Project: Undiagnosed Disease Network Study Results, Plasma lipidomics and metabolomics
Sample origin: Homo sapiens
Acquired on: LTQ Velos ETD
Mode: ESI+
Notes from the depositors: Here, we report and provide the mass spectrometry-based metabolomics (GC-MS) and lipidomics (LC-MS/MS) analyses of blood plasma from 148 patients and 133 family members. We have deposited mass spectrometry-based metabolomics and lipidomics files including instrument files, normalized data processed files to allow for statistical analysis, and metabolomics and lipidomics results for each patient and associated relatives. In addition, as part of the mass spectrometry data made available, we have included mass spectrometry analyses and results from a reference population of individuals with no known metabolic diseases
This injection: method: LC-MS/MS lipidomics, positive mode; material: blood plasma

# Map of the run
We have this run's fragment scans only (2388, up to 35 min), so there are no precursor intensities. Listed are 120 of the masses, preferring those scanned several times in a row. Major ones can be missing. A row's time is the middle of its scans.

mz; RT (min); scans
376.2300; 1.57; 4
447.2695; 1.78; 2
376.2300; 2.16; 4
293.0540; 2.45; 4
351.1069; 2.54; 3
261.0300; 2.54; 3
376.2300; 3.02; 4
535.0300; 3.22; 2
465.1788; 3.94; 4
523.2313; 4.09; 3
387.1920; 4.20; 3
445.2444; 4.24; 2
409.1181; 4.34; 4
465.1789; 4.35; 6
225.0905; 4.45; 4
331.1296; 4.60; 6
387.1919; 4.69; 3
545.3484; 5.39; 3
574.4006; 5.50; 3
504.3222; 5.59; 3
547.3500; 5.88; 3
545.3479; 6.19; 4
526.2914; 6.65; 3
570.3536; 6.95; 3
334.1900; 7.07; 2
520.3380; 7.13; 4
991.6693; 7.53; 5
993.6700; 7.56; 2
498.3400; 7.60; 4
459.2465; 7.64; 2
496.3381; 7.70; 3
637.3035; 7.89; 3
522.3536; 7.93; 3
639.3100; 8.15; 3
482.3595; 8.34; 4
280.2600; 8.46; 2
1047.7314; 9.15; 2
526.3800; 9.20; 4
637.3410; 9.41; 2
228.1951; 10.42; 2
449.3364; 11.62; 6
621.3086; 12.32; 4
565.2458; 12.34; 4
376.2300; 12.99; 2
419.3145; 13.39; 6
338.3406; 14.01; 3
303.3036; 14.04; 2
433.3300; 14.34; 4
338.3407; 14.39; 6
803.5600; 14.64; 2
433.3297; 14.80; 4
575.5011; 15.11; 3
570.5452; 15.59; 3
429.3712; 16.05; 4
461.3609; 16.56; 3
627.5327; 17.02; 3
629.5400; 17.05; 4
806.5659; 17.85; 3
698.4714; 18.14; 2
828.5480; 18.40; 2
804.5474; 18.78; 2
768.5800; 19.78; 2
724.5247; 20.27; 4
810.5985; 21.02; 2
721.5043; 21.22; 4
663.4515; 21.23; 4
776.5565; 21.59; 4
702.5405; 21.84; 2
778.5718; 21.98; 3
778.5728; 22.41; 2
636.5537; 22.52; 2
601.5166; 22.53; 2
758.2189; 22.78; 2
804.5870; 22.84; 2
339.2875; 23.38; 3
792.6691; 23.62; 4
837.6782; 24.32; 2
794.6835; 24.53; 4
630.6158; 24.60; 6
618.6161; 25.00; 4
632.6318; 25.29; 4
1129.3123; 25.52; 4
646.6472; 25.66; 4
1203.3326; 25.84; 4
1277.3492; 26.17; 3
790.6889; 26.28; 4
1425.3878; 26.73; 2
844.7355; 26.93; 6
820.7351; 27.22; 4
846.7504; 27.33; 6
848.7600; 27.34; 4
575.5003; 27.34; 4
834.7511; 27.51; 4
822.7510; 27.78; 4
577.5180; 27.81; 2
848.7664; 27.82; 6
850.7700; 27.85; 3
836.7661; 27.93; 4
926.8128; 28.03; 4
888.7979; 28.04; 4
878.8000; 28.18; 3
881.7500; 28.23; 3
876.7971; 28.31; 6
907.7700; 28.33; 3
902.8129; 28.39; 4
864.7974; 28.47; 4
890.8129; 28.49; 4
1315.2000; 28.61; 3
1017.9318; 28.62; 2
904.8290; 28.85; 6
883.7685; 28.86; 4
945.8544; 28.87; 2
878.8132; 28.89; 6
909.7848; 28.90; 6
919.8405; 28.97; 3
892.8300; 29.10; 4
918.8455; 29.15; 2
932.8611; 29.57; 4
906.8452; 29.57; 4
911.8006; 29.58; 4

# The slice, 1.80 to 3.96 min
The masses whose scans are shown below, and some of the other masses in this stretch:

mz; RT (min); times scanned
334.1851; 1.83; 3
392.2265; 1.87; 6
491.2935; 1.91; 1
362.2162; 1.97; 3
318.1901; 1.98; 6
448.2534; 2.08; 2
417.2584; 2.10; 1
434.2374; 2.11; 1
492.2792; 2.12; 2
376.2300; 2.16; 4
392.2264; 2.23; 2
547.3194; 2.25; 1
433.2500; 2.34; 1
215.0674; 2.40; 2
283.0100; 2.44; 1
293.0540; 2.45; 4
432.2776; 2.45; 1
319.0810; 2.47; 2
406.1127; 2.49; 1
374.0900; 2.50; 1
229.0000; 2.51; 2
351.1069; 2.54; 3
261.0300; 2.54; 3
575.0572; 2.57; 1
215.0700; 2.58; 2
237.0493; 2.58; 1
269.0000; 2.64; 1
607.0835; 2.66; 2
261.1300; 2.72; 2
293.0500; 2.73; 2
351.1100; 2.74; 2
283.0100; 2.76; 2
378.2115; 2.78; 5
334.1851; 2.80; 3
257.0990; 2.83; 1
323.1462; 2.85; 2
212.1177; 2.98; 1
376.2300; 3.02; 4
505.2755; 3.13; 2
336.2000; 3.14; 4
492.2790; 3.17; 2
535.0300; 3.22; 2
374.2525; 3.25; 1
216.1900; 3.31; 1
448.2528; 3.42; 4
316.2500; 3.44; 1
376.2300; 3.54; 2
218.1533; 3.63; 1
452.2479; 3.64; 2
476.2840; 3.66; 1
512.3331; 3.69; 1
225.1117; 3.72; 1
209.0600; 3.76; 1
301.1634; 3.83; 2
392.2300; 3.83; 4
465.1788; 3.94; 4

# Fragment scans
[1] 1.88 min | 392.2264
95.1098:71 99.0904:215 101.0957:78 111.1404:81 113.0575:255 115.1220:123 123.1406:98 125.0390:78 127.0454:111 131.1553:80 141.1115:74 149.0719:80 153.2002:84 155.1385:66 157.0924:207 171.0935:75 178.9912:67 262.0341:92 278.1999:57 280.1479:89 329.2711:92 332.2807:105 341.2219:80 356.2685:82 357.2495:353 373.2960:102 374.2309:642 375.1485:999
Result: By mass alone: 115.1220 C6H15N2+, 101.0957 C6H13O+.

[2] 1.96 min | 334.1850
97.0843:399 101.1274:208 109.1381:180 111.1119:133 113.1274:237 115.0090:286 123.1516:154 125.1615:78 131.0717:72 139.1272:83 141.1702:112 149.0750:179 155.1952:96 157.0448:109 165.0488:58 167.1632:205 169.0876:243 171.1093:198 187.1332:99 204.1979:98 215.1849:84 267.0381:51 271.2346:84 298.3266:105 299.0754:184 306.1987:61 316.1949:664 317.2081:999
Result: Tentative composition C15H28NO7+. This scan alone may not settle the call. Much of the strong signal is not assigned to this ion.

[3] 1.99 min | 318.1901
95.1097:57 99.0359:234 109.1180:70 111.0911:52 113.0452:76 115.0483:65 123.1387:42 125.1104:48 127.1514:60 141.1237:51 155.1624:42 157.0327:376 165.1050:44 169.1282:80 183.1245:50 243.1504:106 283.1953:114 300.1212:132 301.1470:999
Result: Ion formula C15H28NO6+; adduct and structure open. This scan alone may not settle the call. Much of the strong signal is not assigned to this ion.

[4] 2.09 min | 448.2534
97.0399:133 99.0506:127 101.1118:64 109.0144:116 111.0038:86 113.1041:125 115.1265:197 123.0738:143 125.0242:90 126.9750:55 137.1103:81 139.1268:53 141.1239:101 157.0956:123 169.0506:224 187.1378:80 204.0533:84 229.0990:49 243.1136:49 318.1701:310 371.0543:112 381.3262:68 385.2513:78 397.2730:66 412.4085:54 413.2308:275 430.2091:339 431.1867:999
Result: By mass alone: 169.0506 C9H5N4+, 97.0399 C4H5N2O+.

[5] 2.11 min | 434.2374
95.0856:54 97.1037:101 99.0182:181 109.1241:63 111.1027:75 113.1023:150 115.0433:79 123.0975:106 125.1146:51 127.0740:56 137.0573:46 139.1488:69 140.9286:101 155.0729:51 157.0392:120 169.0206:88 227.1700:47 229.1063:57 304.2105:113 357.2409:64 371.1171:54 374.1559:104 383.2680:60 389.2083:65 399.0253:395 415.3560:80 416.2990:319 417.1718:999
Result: Tentative composition C20H36NO9+. This scan alone may not settle the call. Much of the strong signal is not assigned to this ion.

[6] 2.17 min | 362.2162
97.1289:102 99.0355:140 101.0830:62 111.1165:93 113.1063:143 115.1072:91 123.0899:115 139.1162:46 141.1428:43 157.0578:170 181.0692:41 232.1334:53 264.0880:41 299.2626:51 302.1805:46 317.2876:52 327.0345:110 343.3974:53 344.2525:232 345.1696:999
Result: Ion formula C17H32NO7+; adduct and structure open. This scan alone may not settle the call. Much of the strong signal is not assigned to this ion.

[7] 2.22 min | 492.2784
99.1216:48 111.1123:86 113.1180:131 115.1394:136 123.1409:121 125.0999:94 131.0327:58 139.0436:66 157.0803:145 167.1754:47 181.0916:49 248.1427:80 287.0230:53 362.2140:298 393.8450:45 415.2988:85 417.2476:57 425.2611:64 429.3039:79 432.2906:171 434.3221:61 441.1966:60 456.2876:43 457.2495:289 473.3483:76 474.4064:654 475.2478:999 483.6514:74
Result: Ion formula C23H42NO10+; adduct and structure open. This scan alone may not settle the call.

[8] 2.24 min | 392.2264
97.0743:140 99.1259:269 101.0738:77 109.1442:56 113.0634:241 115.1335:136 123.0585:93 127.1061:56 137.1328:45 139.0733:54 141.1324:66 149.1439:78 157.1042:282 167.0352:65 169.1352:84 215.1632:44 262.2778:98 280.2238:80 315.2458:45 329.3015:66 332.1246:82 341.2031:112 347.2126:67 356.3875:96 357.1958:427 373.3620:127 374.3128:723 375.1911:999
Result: Tentative composition C18H34NO8+. This scan alone may not settle the call.

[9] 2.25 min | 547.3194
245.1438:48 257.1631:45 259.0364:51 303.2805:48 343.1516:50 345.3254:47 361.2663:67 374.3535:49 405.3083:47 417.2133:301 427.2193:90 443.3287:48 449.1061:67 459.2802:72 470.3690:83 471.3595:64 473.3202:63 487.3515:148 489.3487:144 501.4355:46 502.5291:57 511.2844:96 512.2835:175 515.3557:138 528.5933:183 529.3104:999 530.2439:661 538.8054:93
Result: Mass differences fit H2O to 529.3104, H2O + NH3 to 512.2835.

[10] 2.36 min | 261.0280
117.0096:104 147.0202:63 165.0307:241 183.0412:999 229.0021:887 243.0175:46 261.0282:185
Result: Reads as metal adduct ion.

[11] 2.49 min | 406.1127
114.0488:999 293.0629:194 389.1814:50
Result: Tentative formulas, best first: C20H24NO4S2+, score 0.79. The first would be C20H23NO4S2 as [M+H]+.

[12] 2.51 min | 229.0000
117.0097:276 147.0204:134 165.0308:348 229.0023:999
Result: Probably not a sample metabolite as such: calcium adduct ion, CaC5H7N3O5+.

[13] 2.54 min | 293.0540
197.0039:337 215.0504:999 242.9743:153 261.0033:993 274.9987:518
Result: Reads as inorganic or metal-containing ion. This scan alone may not settle the call.

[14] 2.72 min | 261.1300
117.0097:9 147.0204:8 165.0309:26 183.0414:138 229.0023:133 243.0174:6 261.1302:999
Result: Ion formula C10H22NaO6+; adduct and structure open. This ion alone may not settle the call.

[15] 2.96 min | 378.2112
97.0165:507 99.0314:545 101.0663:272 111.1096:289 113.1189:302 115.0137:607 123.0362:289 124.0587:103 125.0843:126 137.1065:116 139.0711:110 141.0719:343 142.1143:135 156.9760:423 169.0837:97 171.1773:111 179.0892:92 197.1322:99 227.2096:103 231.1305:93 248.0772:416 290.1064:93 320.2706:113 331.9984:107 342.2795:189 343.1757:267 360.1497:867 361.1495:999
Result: Mass differences fit H2O + NH3 to 343.1757. By mass alone: 137.1065 C8H13N2+.

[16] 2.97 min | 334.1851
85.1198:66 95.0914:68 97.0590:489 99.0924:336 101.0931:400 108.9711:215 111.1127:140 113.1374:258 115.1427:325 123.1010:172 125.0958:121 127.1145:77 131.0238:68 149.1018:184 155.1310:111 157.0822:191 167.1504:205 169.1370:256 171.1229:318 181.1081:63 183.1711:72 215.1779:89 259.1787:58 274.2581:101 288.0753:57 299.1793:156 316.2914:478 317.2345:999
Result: By mass alone: 171.1229 C7H15N4O+, 125.0958 C8H13O+.

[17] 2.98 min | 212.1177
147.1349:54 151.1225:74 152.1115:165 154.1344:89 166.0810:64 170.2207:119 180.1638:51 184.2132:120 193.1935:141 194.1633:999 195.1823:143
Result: Tentative composition C13H14N3+. This scan alone may not settle the call.

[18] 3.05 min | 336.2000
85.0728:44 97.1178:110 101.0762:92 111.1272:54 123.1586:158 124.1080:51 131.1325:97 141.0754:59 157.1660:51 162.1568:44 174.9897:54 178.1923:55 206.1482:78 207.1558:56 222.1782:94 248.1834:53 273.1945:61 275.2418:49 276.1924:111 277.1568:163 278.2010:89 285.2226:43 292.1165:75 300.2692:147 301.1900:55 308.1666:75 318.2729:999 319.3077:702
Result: Tentative composition C15H30NO7+. This ion alone may not settle the call.

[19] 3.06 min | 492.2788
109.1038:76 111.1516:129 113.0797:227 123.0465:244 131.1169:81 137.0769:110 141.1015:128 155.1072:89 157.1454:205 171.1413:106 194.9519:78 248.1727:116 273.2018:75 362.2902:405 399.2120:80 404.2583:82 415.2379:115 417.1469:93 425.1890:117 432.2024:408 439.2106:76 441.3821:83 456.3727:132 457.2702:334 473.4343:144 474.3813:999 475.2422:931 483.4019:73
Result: Ion formula C23H42NO10+; adduct and structure open. This scan alone may not settle the call.

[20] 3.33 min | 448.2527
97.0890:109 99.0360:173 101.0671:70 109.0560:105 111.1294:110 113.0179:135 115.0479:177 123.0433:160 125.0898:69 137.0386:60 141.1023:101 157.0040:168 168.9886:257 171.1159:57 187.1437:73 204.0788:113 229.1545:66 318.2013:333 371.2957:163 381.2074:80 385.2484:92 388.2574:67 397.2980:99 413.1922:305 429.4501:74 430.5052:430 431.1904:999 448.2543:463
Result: By mass alone: 171.1159 C13H15+, 141.1023 C7H13N2O+.

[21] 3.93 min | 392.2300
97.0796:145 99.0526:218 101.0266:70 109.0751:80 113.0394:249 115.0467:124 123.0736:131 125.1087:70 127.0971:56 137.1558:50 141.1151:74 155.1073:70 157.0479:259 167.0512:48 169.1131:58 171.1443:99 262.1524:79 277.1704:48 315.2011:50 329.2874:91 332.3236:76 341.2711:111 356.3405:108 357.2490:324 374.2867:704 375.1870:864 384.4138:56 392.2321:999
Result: By mass alone: 127.0971 C5H11N4+, 109.0751 C6H9N2+.

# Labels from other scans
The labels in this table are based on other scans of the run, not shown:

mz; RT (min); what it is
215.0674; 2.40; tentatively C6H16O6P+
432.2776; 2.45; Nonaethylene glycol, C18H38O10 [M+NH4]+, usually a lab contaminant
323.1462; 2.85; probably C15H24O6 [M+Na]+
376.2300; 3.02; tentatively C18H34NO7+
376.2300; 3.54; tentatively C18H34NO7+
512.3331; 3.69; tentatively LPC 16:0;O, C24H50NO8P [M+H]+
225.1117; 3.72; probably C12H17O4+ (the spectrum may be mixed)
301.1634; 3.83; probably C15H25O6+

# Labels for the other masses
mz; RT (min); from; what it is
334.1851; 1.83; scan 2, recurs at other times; tentatively C15H28NO7+ (the spectrum may be mixed) (perhaps background, or a peak's tail)
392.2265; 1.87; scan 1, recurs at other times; unassigned (perhaps background, or a peak's tail)
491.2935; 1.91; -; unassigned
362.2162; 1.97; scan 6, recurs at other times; probably C17H32NO7+ (the spectrum may be mixed) (perhaps background, or a peak's tail)
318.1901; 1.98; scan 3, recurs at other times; probably C15H28NO6+ (the spectrum may be mixed) (perhaps background, or a peak's tail)
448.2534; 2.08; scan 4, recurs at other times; unassigned (perhaps background, or a peak's tail)
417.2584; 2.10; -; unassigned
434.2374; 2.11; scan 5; tentatively C20H36NO9+ (the spectrum may be mixed)
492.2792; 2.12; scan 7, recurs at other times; probably C23H42NO10+ (perhaps background, or a peak's tail)
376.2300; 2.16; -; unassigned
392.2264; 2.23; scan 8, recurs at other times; tentatively C18H34NO8+ (perhaps background, or a peak's tail)
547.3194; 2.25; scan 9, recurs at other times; unassigned (perhaps background, or a peak's tail)
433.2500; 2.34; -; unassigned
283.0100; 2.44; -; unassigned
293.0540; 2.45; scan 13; probably an inorganic or metal-containing ion
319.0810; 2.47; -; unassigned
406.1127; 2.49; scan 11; unassigned
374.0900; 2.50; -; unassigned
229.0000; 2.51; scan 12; probably a calcium adduct ion
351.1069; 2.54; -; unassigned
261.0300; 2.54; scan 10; probably a metal adduct ion
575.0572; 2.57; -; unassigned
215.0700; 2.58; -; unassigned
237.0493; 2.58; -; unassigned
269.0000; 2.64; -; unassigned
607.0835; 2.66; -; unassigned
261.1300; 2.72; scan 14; probably C10H22NaO6+
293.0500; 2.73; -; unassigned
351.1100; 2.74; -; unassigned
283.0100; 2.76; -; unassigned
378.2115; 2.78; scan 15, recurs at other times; unassigned (perhaps background, or a peak's tail)
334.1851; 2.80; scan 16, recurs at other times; unassigned (perhaps background, or a peak's tail)
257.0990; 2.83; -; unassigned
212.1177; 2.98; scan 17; tentatively C13H14N3+
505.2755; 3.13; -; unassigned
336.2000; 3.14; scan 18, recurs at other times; tentatively C15H30NO7+ (perhaps background, or a peak's tail)
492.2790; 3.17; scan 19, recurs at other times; probably C23H42NO10+ (perhaps background, or a peak's tail)
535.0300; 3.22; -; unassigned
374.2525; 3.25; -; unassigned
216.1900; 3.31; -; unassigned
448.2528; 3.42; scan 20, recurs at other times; unassigned (perhaps background, or a peak's tail)
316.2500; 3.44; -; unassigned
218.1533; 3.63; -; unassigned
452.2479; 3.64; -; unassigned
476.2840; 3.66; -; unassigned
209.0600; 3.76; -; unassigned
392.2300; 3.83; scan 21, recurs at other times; unassigned (perhaps background, or a peak's tail)
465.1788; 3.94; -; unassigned